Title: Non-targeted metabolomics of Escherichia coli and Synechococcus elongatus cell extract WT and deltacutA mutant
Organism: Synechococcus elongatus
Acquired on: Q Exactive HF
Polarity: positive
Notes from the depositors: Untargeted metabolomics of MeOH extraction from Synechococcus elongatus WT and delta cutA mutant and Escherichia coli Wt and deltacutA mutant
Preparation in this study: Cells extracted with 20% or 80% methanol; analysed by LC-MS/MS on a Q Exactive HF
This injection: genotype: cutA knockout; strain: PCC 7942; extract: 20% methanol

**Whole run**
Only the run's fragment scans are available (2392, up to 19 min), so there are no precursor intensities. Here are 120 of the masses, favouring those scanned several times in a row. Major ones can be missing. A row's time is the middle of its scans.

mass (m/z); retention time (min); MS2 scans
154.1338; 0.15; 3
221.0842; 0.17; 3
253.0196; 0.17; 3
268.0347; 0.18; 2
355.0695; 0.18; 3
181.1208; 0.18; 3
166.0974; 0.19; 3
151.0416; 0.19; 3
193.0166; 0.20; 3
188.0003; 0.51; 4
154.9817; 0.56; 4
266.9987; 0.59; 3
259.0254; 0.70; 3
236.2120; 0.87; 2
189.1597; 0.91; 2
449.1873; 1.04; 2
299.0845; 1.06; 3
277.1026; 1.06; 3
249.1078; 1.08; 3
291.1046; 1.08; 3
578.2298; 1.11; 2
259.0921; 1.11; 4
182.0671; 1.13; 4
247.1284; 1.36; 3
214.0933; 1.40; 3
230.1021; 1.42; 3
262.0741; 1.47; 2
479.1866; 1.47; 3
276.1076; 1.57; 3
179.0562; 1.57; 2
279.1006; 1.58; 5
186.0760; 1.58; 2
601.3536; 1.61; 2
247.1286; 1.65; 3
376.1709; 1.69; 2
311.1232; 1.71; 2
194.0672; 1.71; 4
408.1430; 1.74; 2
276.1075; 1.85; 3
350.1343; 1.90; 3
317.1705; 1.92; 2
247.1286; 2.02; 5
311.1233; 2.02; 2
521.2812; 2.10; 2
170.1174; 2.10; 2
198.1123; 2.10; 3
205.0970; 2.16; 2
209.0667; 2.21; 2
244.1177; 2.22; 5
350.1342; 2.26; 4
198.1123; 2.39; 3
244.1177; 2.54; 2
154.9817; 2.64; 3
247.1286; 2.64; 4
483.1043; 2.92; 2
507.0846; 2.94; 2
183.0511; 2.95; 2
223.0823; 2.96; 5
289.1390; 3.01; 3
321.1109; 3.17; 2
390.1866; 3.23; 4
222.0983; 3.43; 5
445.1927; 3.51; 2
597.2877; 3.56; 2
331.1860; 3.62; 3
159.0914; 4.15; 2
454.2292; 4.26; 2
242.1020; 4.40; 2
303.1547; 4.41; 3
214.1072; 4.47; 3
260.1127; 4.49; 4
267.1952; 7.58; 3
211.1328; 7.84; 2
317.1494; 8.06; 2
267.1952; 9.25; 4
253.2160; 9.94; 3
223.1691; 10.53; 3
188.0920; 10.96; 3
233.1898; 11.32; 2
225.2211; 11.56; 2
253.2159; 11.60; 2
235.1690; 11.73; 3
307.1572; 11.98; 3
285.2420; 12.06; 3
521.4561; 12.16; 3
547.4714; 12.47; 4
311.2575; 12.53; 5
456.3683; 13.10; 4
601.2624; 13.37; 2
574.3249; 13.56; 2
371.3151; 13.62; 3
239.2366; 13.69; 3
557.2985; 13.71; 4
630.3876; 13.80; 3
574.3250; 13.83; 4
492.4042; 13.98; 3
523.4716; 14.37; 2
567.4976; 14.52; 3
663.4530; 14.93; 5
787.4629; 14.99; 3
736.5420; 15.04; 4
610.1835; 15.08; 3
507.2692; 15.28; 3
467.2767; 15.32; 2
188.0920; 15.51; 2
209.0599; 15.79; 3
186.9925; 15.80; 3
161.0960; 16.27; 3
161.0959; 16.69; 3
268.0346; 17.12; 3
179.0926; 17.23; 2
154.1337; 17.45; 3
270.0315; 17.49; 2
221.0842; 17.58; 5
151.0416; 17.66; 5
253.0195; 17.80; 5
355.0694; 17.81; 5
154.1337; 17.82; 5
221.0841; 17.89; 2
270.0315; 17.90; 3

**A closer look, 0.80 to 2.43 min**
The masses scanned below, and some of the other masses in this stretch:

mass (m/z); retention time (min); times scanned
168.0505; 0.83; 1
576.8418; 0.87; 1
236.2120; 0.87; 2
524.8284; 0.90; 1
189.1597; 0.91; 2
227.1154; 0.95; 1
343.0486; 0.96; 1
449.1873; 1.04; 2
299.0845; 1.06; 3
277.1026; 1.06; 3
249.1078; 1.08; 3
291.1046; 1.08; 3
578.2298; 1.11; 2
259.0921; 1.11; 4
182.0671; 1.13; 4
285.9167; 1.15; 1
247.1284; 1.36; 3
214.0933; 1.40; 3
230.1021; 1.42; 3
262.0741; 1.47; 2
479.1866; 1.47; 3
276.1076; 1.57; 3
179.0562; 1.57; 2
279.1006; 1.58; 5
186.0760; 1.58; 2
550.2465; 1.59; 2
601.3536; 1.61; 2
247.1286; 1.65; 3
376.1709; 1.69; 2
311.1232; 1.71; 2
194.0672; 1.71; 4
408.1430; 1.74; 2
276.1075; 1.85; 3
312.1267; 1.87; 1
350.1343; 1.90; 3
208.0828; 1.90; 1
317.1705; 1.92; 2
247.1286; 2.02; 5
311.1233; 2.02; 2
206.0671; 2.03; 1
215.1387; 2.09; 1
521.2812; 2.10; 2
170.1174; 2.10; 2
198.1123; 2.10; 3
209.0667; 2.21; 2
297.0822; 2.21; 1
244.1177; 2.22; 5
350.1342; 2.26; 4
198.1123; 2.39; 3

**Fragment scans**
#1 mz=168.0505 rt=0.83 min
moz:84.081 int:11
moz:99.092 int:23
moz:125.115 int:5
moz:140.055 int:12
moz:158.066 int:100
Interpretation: Losses from the precursor: CO to 140.055. Formula: undetermined. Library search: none.

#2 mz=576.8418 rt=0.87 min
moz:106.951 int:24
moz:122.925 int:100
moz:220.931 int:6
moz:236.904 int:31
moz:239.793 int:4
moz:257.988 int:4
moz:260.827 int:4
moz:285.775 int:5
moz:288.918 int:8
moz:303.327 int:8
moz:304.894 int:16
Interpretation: Likely inorganic or metal-containing ion.

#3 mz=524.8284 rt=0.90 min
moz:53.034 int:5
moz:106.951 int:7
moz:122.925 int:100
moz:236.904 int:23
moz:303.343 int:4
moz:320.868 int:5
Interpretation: Likely inorganic or metal-containing ion.

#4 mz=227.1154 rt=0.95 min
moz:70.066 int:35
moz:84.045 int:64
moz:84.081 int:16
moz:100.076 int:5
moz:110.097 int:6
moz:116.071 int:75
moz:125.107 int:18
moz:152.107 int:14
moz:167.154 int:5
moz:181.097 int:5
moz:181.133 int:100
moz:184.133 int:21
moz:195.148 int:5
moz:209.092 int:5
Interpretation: Ion formula probably C9H20KN2O2+. This ion alone may not settle the call.
Peak formulas, by exact mass:
- 70.066: C4H8N+
- 84.045: C4H6NO+
- 84.081: C5H10N+
- 100.076: C5H10NO+
- 110.097: C7H12N+
- 116.071: C5H10NO2+
- 125.107: C7H13N2+
- 152.107: C9H14NO+

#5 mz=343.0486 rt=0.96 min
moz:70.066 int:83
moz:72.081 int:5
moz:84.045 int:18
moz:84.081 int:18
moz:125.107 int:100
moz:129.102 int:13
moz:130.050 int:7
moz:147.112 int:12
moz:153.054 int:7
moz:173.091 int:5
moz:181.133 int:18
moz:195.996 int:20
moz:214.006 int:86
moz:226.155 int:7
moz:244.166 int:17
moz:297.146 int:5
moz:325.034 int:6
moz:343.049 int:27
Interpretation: Losses from the precursor: C5H7NO3 to 214.006. Low-mass fragments fit 153.054 C8H9O3+, 130.050 C5H8NO3+, 129.102 C6H13N2O+, 125.107 C7H13N2+, 72.081 C4H10N+. Formula: undetermined. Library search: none.

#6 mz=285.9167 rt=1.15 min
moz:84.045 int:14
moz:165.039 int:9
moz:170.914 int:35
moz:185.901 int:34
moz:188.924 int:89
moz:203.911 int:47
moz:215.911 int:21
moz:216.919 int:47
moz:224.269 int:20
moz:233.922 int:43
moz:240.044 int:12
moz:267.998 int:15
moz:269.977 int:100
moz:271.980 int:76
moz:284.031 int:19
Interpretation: Likely inorganic or metal-containing ion.

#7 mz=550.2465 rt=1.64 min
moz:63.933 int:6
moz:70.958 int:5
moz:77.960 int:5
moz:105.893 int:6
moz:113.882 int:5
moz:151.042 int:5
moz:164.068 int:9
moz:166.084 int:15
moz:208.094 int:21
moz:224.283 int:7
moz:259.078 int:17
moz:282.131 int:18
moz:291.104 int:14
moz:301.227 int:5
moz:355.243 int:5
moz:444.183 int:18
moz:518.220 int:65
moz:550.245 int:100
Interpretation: Losses from the precursor: CH4O to 518.220. Formula candidates: C28H40NO8S+, score 0.14. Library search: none.

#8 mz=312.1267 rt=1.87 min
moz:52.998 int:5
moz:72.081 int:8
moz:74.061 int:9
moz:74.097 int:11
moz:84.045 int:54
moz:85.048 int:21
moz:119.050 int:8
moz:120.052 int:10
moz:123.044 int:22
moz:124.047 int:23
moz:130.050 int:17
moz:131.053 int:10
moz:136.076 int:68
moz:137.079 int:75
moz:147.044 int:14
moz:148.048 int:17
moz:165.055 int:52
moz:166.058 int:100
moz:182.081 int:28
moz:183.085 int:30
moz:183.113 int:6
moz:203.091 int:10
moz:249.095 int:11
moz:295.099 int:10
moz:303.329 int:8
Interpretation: Likely Glutamyltyrosine, NC(CCC(=O)NC(Cc1ccc(O)cc1)C(=O)O)C(=O)O (C14H18N2O6, [M+H]+). What was isolated is the M+1 isotope of that ion.

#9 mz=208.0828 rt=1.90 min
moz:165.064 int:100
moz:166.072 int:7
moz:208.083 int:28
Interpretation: Ion formula probably C8H10N5O2+.
Peak formulas, by exact mass:
- 165.064: C6H7N5O+•
- 166.072: C6H8N5O+ (loss of C2H2O)
- 208.083: C8H10N5O2+ (precursor)

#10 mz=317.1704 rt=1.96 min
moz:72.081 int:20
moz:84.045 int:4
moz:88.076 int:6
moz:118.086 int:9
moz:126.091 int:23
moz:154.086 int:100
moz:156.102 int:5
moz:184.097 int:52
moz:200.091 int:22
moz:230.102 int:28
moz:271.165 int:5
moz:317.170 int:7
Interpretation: C14H25N2O6+; most likely C14H24N2O6 as [M+H]+. No structure assigned. Class: Carboxylic acids and derivatives.
Peak formulas, by exact mass:
- 72.081: C4H10N+
- 84.045: C4H6NO+
- 88.076: C4H10NO+
- 118.086: C5H12NO2+
- 126.091: C7H12NO+
- 154.086: C8H12NO2+
- 156.102: C8H14NO2+
- 184.097: C9H14NO3+
- 200.091: C9H14NO4+
- 230.102: C10H16NO5+ (loss of C4H9NO)
- 271.165: C13H23N2O4+ (loss of CH2O2)
- 317.170: C14H25N2O6+ (precursor)

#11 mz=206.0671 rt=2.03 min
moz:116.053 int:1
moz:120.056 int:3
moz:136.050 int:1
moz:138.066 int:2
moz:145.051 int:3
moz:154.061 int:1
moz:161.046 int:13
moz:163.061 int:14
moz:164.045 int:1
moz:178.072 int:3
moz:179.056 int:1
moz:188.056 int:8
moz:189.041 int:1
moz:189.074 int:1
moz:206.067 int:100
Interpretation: C8H8N5O2+; most likely C8H7N5O2 as [M+H]+. No structure assigned. Class: Pteridines and derivatives.
Peak formulas, by exact mass:
- 120.056: C6H6N3+ (loss of C2H2N2O2)
- 136.050: C6H6N3O+ (loss of C2H2N2O)
- 138.066: C6H8N3O+ (loss of C2N2O)
- 145.051: C7H5N4+ (loss of CH3NO2)
- 161.046: C7H5N4O+ (loss of CH3NO)
- 163.061: C7H7N4O+ (loss of HNCO)
- 164.045: C7H6N3O2+ (loss of CH2N2)
- 178.072: C7H8N5O+ (loss of CO)
- 179.056: C7H7N4O2+ (loss of HCN)
- 188.056: C8H6N5O+ (loss of H2O)
- 189.041: C8H5N4O2+ (loss of NH3)
- 206.067: C8H8N5O2+ (precursor)
Candidates for C8H7N5O2 [M+H]+, with the chance of each:
- 28% 6-acetyl-2-amino-3H-pteridin-4-one, CC(=O)c1cnc2nc(N)[nH]c(=O)c2n1
- 11% 7-acetyl-2-amino-3H-pteridin-4-one, CC(=O)c1cnc2c(=O)[nH]c(N)nc2n1
- 11% fpreQ1, NC1=NC(=O)C2=C(CNC=O)C=NC2=N1
- 50% other

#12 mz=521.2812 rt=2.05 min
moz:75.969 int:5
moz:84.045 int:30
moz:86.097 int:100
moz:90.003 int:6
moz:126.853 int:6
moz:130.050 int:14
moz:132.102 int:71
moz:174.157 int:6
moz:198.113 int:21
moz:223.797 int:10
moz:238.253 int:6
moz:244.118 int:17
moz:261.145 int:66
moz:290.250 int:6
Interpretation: Ion formula C22H41N4O10+; adduct and structure open. A better scan would help confirm this.
Peak formulas, by exact mass:
- 84.045: C4H6NO+
- 86.097: C5H12N+
- 130.050: C5H8NO3+
- 132.102: C6H14NO2+
- 198.113: C10H16NO3+
- 238.253: C16H32N+
- 244.118: C11H18NO5+
- 261.145: C11H21N2O5+

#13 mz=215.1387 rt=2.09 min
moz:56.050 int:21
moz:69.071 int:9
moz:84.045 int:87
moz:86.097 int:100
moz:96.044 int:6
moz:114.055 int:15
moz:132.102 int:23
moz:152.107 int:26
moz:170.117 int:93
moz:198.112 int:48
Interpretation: C10H19N2O3+; most likely C10H18N2O3 as [M+H]+. No structure assigned. Class: Carboxylic acids and derivatives.
Peak formulas, by exact mass:
- 56.050: C3H6N+
- 69.071: C5H9+
- 84.045: C4H6NO+
- 86.097: C5H12N+
- 96.044: C5H6NO+
- 114.055: C5H8NO2+
- 132.102: C6H14NO2+ (loss of C4H5NO)
- 152.107: C9H14NO+ (loss of CH5NO2)
- 170.117: C9H16NO2+ (loss of CH3NO)
- 198.112: C10H16NO3+ (loss of NH3)
Candidates for C10H18N2O3 [M+H]+, with the chance of each:
- 11% CCC(C)C(NC(=O)C=CCN)C(=O)O (in silico)
- 7% CC(C)CC(NC(=O)C=CCN)C(=O)O (in silico)
- 82% other

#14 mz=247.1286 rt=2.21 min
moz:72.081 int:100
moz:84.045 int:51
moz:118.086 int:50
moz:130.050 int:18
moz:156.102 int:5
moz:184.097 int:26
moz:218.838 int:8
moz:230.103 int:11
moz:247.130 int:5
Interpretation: Likely gamma-glutamylvaline, CC(C)C(NC(=O)CCC(N)C(=O)O)C(=O)O (C10H18N2O5, [M+H]+). Class: Carboxylic acids and derivatives.
Peak formulas, by exact mass:
- 72.081: C4H10N+ valine immonium
- 84.045: C4H6NO+
- 118.086: C5H12NO2+ (*NC(C(=O)O)C(C)C)
- 130.050: C5H8NO3+ (*C(=O)CCC(N)C(=O)O)
- 156.102: C8H14NO2+ (loss of C2H5NO3)
- 184.097: C9H14NO3+ (loss of CH5NO2)
- 230.103: C10H16NO5+ (loss of NH3)
- 247.130: C10H19N2O5+ (precursor)
Candidates for C10H18N2O5 [M+H]+, with the chance of each:
- 71% gamma-glutamylvaline, CC(C)C(NC(=O)CCC(N)C(=O)O)C(=O)O
- 4% 2-amino-5-[[(1S)-1-carboxybutyl]amino]-5-oxopentanoic acid, CCCC(NC(=O)CCC(N)C(=O)O)C(=O)O
- 25% other

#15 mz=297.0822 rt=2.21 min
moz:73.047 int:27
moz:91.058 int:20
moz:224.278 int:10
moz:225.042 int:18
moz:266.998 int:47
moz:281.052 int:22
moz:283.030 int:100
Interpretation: Probably not a sample metabolite as such: iron adduct ion, FeC10H25O4S+.

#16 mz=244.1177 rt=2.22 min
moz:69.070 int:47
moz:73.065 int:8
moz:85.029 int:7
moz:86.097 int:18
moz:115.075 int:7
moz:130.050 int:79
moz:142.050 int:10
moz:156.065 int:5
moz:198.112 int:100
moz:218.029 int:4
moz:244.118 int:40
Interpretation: C11H18NO5+; most likely C11H17NO5 as [M+H]+. No structure assigned. Class: Carboxylic acids and derivatives.
Peak formulas, by exact mass:
- 69.070: C5H9+
- 73.065: C4H9O+
- 85.029: C4H5O2+
- 86.097: C5H12N+
- 115.075: C6H11O2+
- 130.050: C5H8NO3+
- 142.050: C6H8NO3+
- 156.065: C7H10NO3+ (loss of C4H8O2)
- 198.112: C10H16NO3+ (loss of CH2O2)
- 244.118: C11H18NO5+ (precursor)

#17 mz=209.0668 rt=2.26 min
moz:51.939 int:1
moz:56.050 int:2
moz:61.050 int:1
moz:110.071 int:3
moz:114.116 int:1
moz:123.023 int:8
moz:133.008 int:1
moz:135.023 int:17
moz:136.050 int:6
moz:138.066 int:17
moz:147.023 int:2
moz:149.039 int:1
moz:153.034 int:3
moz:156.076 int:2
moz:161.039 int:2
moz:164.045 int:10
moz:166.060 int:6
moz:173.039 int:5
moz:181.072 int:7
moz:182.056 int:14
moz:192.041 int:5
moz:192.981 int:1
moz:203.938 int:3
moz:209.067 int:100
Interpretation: C8H9N4O3+; most likely C8H8N4O3 as [M+H]+. No structure assigned. Class: Pteridines and derivatives.
Peak formulas, by exact mass:
- 56.050: C3H6N+
- 110.071: C5H8N3+ (loss of C3HNO3)
- 136.050: C6H6N3O+ (loss of C2H3NO2)
- 138.066: C6H8N3O+ (loss of C2HNO2)
- 164.045: C7H6N3O2+ (loss of CH3NO)
- 166.060: C7H8N3O2+ (loss of HNCO)
- 181.072: C7H9N4O2+ (loss of CO)
- 182.056: C7H8N3O3+ (loss of HCN)
- 192.041: C8H6N3O3+ (loss of NH3)
- 209.067: C8H9N4O3+ (precursor)
Candidates for C8H8N4O3 [M+H]+, with the chance of each:
- 21% 6,8-dimethyl-1H-pteridine-2,4,7-trione, Cc1nc2c(=O)[nH]c(=O)[nH]c2n(C)c1=O
- 18% 6-ethyl-1,8-dihydropteridine-2,4,7-trione, CCc1nc2c(=O)[nH]c(=O)[nH]c2[nH]c1=O
- 5% 1,6-dimethyl-8H-pteridine-2,4,7-trione, Cc1nc2c(=O)[nH]c(=O)n(C)c2[nH]c1=O
- 56% other

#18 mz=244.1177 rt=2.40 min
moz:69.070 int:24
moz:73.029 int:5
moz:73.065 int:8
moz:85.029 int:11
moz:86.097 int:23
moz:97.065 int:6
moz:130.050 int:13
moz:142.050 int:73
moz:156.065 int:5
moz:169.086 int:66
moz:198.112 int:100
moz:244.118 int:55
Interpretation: Ion formula C11H18NO5+; adduct and structure open. Class: Carboxylic acids and derivatives.
Peak formulas, by exact mass:
- 69.070: C5H9+
- 73.029: C3H5O2+
- 73.065: C4H9O+
- 85.029: C4H5O2+
- 86.097: C5H12N+
- 97.065: C6H9O+
- 130.050: C5H8NO3+
- 142.050: C6H8NO3+
- 156.065: C7H10NO3+ (loss of C4H8O2)
- 169.086: C9H13O3+ (loss of C2H5NO2)
- 198.112: C10H16NO3+ (loss of CH2O2)
- 244.118: C11H18NO5+ (precursor)

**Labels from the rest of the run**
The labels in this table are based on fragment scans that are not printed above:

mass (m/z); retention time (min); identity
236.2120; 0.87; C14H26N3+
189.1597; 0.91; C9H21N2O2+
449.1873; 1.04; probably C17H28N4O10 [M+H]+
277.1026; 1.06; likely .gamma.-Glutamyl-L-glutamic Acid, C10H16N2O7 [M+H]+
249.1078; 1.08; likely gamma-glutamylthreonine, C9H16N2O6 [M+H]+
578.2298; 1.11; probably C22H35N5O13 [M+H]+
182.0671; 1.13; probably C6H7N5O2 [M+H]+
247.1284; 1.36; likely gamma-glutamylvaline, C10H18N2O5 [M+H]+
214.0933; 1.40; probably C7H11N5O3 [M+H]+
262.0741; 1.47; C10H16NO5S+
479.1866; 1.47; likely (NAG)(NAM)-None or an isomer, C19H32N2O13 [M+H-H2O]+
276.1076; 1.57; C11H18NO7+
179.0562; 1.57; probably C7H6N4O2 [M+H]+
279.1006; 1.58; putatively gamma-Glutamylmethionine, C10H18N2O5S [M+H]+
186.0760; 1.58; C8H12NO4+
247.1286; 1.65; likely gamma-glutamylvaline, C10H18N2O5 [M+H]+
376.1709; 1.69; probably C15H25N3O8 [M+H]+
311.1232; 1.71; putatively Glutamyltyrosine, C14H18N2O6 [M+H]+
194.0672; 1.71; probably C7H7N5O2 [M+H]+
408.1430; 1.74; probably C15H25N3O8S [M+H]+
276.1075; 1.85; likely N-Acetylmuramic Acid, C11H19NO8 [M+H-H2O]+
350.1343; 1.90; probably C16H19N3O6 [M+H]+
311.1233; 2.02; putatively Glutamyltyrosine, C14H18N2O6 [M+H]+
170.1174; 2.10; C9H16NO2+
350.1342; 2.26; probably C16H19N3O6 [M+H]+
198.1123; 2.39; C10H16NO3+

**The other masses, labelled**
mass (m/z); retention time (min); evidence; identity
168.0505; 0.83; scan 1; unassigned
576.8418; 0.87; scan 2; probably an inorganic or metal-containing ion
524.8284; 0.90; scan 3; probably an inorganic or metal-containing ion
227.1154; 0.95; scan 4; tentatively C9H20KN2O2+
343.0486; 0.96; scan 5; unassigned
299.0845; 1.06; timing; probably [M+Na]+ of the molecule that gives 277.1026 (likely .gamma.-Glutamyl-L-glutamic Acid)
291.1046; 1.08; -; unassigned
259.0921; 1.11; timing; probably [M+H-H2O]+ of the molecule that gives 277.1026 (likely .gamma.-Glutamyl-L-glutamic Acid)
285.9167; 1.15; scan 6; probably an inorganic or metal-containing ion
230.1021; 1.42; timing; probably [M+H-NH3]+ of the molecule that gives 247.1284 (likely gamma-glutamylvaline)
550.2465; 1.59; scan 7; unassigned
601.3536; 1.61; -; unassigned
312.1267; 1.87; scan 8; perhaps an isotope peak of C14H19N2O6+
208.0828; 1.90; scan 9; tentatively C8H10N5O2+
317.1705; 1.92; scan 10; probably C14H24N2O6 [M+H]+
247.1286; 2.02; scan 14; likely gamma-glutamylvaline, C10H18N2O5 [M+H]+
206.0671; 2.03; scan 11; probably C8H7N5O2 [M+H]+
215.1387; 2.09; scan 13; probably C10H18N2O3 [M+H]+
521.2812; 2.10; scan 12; probably C22H41N4O10+
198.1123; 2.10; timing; probably [M+H-NH3]+ of the molecule that gives 215.1387 (C10H18N2O3)
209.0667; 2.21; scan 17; probably C8H8N4O3 [M+H]+
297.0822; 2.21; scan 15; probably an iron adduct ion
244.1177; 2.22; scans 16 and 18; probably C11H17NO5 [M+H]+

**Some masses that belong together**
- At 1.06 min, 3 masses probably come from one molecule, likely .gamma.-Glutamyl-L-glutamic Acid (C10H16N2O7): 277.1026 [M+H]+, 299.0845 [M+Na]+ and 259.0921 [M+H-H2O]+.
- At 1.36 min, 2 masses probably come from one molecule, likely gamma-glutamylvaline (C10H18N2O5): 247.1284 [M+H]+ and 230.1021 [M+H-NH3]+.
- At 2.09 min, 2 masses probably come from one molecule, C10H18N2O3: 215.1387 [M+H]+ and 198.1123 [M+H-NH3]+.